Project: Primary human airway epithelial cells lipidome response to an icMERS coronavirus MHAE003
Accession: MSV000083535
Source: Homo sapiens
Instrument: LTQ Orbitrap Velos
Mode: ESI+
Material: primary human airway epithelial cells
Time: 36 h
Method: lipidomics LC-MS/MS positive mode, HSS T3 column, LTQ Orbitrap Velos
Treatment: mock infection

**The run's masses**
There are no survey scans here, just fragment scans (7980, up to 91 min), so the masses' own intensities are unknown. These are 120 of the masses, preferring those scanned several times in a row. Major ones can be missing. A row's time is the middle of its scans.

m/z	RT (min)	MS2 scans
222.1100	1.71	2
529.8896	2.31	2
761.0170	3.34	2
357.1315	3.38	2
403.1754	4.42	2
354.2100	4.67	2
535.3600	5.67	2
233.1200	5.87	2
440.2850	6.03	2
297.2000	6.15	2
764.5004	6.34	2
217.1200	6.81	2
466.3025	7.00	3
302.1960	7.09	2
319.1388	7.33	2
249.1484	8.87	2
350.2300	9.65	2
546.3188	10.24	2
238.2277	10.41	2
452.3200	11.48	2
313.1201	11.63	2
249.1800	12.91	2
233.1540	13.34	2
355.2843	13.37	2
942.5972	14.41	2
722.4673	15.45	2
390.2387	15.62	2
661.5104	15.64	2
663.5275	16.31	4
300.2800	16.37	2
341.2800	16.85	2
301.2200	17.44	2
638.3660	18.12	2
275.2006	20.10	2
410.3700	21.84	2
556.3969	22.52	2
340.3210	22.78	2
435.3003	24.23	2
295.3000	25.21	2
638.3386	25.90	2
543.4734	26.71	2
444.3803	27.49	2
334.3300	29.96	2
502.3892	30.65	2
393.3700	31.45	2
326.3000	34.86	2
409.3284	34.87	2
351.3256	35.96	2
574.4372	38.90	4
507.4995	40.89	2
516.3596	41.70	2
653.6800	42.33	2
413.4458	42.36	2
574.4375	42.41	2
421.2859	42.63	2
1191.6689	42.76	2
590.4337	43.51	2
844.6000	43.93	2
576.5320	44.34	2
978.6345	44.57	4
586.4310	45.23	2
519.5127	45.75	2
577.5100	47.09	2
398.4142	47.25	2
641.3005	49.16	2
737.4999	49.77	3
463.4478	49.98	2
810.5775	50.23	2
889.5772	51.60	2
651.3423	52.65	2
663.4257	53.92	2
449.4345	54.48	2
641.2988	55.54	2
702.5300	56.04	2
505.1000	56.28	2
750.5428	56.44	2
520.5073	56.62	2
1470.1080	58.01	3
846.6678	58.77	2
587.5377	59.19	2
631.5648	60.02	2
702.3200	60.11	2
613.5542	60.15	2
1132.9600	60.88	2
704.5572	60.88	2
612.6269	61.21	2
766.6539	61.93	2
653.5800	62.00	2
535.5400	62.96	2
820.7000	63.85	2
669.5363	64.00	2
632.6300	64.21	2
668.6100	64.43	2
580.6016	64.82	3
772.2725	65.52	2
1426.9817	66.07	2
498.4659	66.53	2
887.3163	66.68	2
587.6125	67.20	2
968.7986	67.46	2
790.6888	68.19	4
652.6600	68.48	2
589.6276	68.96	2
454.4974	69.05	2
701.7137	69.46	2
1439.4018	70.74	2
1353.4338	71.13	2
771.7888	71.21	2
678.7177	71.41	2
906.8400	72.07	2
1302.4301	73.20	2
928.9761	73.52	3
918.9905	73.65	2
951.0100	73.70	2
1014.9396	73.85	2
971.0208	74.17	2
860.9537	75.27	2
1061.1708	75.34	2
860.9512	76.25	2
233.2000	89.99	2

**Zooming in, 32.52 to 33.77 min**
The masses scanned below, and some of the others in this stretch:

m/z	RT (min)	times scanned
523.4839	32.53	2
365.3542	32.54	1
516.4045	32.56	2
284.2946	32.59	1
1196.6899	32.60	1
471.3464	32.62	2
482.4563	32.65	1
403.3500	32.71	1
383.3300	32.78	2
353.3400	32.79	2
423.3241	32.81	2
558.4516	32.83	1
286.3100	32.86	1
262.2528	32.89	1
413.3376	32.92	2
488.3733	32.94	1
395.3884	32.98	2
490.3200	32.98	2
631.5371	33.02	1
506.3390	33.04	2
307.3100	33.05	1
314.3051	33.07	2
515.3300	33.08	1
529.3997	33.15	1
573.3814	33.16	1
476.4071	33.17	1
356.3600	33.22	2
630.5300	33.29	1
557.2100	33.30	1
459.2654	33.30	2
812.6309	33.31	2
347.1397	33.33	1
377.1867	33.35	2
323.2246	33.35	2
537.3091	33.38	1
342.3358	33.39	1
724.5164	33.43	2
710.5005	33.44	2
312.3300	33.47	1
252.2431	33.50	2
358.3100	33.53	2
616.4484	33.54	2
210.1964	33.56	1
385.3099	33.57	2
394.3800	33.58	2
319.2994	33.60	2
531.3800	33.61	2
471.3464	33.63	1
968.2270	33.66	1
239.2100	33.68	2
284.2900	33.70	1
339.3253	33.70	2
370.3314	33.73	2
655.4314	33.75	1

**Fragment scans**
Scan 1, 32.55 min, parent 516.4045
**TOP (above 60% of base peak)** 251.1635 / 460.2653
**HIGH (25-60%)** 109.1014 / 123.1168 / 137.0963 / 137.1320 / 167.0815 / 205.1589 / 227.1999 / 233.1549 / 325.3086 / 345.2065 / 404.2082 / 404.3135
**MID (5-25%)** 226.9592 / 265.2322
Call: Ion formula probably C32H54NO4+. Estimated probability 0.65.
Annotated peaks:
404.3135 = C25H42NO3+
345.2065 = C21H29O4+
325.3086 = C21H41O2+
251.1635 = C15H23O3+
233.1549 = C15H21O2+
227.1999 = C14H27O2+
205.1589 = C14H21O+
137.1320 = C10H17+
137.0963 = C9H13O+
123.1168 = C9H15+
109.1014 = C8H13+

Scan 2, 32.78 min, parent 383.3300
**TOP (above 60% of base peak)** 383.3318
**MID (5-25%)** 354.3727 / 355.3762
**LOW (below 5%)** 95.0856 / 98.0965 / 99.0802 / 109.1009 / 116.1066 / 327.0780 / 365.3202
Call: Ion formula probably C27H43O+. A better scan would help confirm this.

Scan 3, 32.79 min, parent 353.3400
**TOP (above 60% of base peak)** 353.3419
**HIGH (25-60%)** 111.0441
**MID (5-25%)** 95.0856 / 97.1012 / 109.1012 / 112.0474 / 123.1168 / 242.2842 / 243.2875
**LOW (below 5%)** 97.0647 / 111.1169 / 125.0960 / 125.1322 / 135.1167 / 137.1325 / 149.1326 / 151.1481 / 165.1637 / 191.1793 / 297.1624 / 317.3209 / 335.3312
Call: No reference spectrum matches. No confident formula. Low-mass fragments fit 165.1637 C12H21+, 151.1481 C11H19+, 149.1326 C11H17+, 137.1325 C10H17+, 135.1167 C10H15+, 123.1168 C9H15+, 111.1169 C8H15+, 109.1012 C8H13+, 97.1012 C7H13+, 95.0856 C7H11+.

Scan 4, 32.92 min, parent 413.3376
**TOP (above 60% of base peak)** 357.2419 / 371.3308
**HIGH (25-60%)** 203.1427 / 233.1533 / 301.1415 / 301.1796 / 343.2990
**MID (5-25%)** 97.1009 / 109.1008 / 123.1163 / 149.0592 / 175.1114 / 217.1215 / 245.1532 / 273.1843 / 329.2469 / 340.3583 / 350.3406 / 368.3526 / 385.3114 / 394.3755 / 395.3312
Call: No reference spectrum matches. No confident formula. Low-mass fragments fit 123.1163 C9H15+, 109.1008 C8H13+, 97.1009 C7H13+.

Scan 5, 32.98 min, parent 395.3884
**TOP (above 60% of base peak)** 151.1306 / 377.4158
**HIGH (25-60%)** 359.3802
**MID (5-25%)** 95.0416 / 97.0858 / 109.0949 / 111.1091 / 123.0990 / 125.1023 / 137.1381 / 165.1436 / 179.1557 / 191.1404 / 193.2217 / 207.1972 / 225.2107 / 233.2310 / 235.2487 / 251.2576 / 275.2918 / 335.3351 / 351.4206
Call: Ion formula C26H51O2+; adduct and structure open. A better scan would help confirm this. Some main peaks are unassigned, so the spectrum may be mixed.

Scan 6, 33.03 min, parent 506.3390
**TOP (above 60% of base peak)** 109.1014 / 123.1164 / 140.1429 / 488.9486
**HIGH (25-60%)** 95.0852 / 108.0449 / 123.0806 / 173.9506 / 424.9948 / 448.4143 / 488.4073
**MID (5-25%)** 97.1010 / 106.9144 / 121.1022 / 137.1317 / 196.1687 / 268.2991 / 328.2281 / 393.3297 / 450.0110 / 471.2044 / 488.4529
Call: Ion formula probably C29H49NO4P+. Another ion of the same compound would help confirm this. Estimated probability 0.71.
Annotated peaks:
268.2991 = C18H38N+
196.1687 = C12H22NO+
137.1317 = C10H17+
123.1164 = C9H15+
123.0806 = C8H11O+
109.1014 = C8H13+
97.1010 = C7H13+
95.0852 = C7H11+

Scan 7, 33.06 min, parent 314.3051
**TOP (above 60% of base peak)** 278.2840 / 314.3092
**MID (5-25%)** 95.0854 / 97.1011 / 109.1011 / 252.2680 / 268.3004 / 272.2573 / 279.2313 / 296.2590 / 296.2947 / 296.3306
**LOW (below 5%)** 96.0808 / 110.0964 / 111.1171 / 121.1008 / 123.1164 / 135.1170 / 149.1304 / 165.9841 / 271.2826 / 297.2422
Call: Ion C19H40NO2+, likely [M+H]+ of C19H39NO2; structure open. Estimated probability 0.88.
Annotated peaks:
296.2947 = C19H38NO+ loss of H2O
278.2840 = C19H36N+ loss of 2 H2O
272.2573 = C16H34NO2+ loss of C3H6
268.3004 = C18H38N+ loss of CH2O2
252.2680 = C17H34N+ loss of C2H6O2
135.1170 = C10H15+
123.1164 = C9H15+
121.1008 = C9H13+
111.1171 = C8H15+
110.0964 = C7H12N+
109.1011 = C8H13+
97.1011 = C7H13+
96.0808 = C6H10N+
95.0854 = C7H11+

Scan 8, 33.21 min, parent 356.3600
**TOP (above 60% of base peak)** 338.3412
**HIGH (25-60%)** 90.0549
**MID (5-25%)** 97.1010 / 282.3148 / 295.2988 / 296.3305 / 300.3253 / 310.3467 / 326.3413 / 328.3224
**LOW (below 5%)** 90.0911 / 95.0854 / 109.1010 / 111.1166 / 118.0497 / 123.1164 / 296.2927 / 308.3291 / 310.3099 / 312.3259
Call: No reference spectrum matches. No confident formula. Low-mass fragments fit 97.1010 C7H13+, 90.0549 C3H8NO2+.

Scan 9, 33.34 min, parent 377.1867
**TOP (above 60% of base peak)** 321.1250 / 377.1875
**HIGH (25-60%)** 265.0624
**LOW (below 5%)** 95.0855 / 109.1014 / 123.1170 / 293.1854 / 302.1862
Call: Ion formula probably C21H30O4P+. Estimated probability 0.65.
Annotated peaks:
377.1875 = precursor
321.1250 = C17H22O4P+ loss of C4H8
265.0624 = C13H14O4P+
Candidates for C21H29O4P [M+H]+, with the chance of each:
bis(4-tert-butylphenyl) methyl phosphate, COP(=O)(Oc1ccc(C(C)(C)C)cc1)Oc1ccc(C(C)(C)C)cc1 0.10
bis(2-tert-butylphenyl) methyl phosphate, COP(=O)(Oc1ccccc1C(C)(C)C)Oc1ccccc1C(C)(C)C 0.04
other 0.86

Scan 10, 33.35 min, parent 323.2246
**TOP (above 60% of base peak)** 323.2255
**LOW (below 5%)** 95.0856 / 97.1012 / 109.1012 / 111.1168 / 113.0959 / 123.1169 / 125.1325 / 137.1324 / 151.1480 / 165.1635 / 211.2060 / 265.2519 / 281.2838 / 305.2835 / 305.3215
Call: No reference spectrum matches. Candidate ion formulas, none certain: C16H35O4S+, score 0.71. If right, neutral C16H34O4S, [M+H]+. Under C16H35O4S+: fragments: 211.2060 C14H27O+, 165.1635 C12H21+, 151.1480 C11H19+, 137.1324 C10H17+, 125.1325 C9H17+, 123.1169 C9H15+, 113.0959 C7H13O+, 111.1168 C8H15+, 109.1012 C8H13+, 97.1012 C7H13+, 95.0856 C7H11+.

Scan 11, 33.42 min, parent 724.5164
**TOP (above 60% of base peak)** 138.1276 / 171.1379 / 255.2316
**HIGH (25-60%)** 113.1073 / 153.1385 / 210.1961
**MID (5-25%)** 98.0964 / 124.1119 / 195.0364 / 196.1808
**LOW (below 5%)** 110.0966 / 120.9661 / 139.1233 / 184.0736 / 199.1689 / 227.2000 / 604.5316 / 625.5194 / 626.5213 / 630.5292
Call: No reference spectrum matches. No confident formula. Low-mass fragments fit 153.1385 C9H17N2+, 138.1276 C9H16N+, 124.1119 C8H14N+, 113.1073 C6H13N2+, 98.0964 C6H12N+.

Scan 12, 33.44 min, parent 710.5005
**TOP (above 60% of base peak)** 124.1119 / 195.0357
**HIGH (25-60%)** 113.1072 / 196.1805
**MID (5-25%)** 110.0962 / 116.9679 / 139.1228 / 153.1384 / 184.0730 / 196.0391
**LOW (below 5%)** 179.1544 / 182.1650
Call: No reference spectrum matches. No confident formula. Low-mass fragments fit 153.1384 C9H17N2+, 139.1228 C8H15N2+, 124.1119 C8H14N+, 113.1072 C6H13N2+, 110.0962 C7H12N+.

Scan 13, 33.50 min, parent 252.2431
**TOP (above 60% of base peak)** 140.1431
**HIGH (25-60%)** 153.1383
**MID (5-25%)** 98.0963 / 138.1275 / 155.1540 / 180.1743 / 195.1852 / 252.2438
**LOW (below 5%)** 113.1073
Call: Ion C15H30N3+, likely [M+H]+ of C15H29N3; structure open. Estimated probability 0.98.
Annotated peaks:
252.2438 = precursor
195.1852 = C12H23N2+ loss of C3H7N
180.1743 = C12H22N+ loss of C3H8N2
155.1540 = C9H19N2+ loss of C6H11N
153.1383 = C9H17N2+ loss of C6H13N
140.1431 = C9H18N+
138.1275 = C9H16N+
98.0963 = C6H12N+

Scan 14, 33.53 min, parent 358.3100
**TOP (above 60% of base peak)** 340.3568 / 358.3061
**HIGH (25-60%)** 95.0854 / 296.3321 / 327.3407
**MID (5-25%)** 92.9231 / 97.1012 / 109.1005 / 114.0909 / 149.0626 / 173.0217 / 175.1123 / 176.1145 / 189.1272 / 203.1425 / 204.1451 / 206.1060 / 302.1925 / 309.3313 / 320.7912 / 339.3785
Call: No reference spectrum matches. No confident formula. Low-mass fragments fit 109.1005 C8H13+, 97.1012 C7H13+, 95.0854 C7H11+.

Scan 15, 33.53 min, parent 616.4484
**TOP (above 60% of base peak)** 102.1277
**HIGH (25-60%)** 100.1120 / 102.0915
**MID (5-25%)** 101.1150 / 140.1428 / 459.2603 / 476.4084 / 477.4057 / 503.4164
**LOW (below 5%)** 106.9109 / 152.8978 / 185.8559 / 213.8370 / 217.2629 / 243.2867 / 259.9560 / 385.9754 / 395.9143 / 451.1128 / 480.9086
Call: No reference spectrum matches. No confident formula. Low-mass fragments fit 140.1428 C9H18N+, 102.1277 C6H16N+, 102.0915 C5H12NO+, 100.1120 C6H14N+.

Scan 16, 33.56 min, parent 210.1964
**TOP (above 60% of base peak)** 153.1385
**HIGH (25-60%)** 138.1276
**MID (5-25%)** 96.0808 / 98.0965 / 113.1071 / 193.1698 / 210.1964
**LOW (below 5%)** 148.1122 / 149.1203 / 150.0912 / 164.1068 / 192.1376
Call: Ion C12H24N3+, likely [M+H]+ of C12H23N3; structure open. Estimated probability 0.85.
Annotated peaks:
210.1964 = precursor
193.1698 = C12H21N2+ loss of NH3
153.1385 = C9H17N2+ loss of C3H7N
138.1276 = C9H16N+ loss of C3H8N2
113.1071 = C6H13N2+ loss of C6H11N
98.0965 = C6H12N+
96.0808 = C6H10N+

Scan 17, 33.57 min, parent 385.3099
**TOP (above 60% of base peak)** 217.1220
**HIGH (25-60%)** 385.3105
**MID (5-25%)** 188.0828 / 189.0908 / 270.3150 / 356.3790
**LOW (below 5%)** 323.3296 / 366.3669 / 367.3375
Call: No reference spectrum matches. Candidate ion formulas, none certain: C26H41O2+, score 0.68. Under C26H41O2+: fragment formulas: 217.1220 C14H17O2+, 189.0908 C12H13O2+.

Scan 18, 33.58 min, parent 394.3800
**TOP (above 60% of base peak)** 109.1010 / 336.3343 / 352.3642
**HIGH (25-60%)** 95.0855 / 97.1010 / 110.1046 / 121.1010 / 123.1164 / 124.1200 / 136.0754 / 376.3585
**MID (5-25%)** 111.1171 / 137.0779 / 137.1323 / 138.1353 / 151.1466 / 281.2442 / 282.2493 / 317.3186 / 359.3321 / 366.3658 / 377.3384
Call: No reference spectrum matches. No confident formula. Low-mass fragments fit 137.1323 C10H17+, 123.1164 C9H15+, 121.1010 C9H13+, 111.1171 C8H15+, 109.1010 C8H13+, 97.1010 C7H13+, 95.0855 C7H11+.

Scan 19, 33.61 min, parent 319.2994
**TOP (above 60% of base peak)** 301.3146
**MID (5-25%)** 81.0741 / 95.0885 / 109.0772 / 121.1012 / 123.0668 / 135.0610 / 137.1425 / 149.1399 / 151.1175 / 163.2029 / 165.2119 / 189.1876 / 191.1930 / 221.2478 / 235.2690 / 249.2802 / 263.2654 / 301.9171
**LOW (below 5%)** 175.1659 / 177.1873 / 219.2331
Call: Ion formula C22H39O+; adduct and structure open. A better scan would help confirm this. Some main peaks are unassigned, so the spectrum may be mixed.

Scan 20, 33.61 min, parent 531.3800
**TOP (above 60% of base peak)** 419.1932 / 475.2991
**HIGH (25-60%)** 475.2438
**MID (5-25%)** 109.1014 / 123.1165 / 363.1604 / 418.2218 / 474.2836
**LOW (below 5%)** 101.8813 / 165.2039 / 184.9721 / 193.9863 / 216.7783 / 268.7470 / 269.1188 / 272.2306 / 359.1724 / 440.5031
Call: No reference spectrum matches. No confident formula. Low-mass fragments fit 123.1165 C9H15+, 109.1014 C8H13+.

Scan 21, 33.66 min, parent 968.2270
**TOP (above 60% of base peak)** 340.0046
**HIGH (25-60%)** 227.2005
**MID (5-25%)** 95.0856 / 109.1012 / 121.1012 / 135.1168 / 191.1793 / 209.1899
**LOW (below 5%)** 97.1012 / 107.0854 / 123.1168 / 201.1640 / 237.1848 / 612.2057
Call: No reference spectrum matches. No confident formula. Low-mass fragments fit 135.1168 C10H15+, 121.1012 C9H13+, 109.1012 C8H13+, 95.0856 C7H11+.

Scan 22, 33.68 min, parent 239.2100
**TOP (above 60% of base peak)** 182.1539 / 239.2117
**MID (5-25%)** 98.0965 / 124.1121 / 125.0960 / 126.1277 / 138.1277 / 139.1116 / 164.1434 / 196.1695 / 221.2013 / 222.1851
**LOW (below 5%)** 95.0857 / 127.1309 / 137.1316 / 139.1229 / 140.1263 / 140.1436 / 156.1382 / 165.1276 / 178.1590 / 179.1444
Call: Ion formula C14H27N2O+; adduct and structure open. Estimated probability 0.95.
Annotated peaks:
239.2117 = precursor
222.1851 = C14H24NO+ loss of NH3
221.2013 = C14H25N2+ loss of H2O
196.1695 = C12H22NO+ loss of C2H5N
182.1539 = C11H20NO+ loss of C3H7N
178.1590 = C12H20N+ loss of C2H7NO
165.1276 = C11H17O+ loss of C3H10N2
164.1434 = C11H18N+ loss of C3H9NO
139.1229 = C8H15N2+
139.1116 = C9H15O+
138.1277 = C9H16N+
126.1277 = C8H16N+
125.0960 = C8H13O+
124.1121 = C8H14N+
98.0965 = C6H12N+

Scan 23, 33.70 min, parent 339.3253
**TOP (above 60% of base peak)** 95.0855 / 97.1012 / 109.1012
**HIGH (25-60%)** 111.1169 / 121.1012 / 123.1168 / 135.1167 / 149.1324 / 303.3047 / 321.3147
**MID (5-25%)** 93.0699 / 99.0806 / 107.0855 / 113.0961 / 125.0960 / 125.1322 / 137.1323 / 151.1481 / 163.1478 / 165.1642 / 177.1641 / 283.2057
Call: [M+H]+ of C22H42O2. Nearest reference: FA 22:1; the fit is partial. (fatty acid).
Annotated peaks:
321.3147 = C22H41O+ loss of H2O
303.3047 = C22H39+ loss of 2 H2O
177.1641 = C13H21+
165.1642 = C12H21+
163.1478 = C12H19+
151.1481 = C11H19+
149.1324 = C11H17+
137.1323 = C10H17+
135.1167 = C10H15+
125.1322 = C9H17+
123.1168 = C9H15+
121.1012 = C9H13+
113.0961 = C7H13O+
111.1169 = C8H15+
109.1012 = C8H13+
107.0855 = C8H11+
99.0806 = C6H11O+
97.1012 = C7H13+
95.0855 = C7H11+
93.0699 = C7H9+

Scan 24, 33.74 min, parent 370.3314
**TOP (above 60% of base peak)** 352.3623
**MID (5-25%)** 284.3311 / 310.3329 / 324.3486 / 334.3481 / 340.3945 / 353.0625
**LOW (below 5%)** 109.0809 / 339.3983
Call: Ion formula C22H44NO3+; adduct and structure open. A better scan would help confirm this. Some main peaks are unassigned, so the spectrum may be mixed.

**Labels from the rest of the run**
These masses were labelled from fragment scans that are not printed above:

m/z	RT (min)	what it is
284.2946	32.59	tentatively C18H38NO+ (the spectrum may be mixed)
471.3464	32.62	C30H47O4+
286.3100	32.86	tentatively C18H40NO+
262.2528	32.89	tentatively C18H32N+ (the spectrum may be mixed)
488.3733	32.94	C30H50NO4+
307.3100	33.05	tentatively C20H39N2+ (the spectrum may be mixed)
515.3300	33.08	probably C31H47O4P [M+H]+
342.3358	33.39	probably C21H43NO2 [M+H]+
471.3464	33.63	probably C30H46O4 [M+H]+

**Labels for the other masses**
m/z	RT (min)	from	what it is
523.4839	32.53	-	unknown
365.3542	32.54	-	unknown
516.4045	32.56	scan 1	tentatively C32H54NO4+
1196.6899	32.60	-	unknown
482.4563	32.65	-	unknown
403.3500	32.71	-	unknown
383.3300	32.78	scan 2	tentatively C27H43O+
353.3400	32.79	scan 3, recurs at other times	unknown (perhaps background, or a peak's tail)
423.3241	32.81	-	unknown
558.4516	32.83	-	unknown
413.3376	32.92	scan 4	unknown
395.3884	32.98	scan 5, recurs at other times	probably C26H51O2+ (the spectrum may be mixed) (perhaps background, or a peak's tail)
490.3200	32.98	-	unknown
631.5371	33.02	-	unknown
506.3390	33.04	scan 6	tentatively C29H49NO4P+
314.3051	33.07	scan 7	probably C19H39NO2 [M+H]+
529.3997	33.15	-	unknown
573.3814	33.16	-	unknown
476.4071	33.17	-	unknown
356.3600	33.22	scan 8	unknown
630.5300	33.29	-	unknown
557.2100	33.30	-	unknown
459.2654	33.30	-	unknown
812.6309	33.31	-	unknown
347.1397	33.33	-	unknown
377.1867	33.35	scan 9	tentatively C21H30O4P+
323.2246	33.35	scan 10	unknown
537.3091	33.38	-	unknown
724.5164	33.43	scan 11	unknown
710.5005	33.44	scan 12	unknown
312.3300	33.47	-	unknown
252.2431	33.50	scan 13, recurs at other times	probably C15H29N3 [M+H]+ (perhaps background, or a peak's tail)
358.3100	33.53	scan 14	unknown
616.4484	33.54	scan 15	unknown
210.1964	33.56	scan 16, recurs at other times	probably C12H23N3 [M+H]+ (perhaps background, or a peak's tail)
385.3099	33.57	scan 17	unknown
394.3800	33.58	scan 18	unknown
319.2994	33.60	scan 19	probably C22H39O+ (the spectrum may be mixed)
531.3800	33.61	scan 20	unknown
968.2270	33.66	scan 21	unknown
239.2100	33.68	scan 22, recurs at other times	C14H27N2O+ (perhaps background, or a peak's tail)
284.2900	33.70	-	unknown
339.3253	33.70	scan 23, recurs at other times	tentatively FA 22:1 or an isomer, C22H42O2 [M+H]+ (perhaps background, or a peak's tail)
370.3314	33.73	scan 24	probably C22H44NO3+ (the spectrum may be mixed)
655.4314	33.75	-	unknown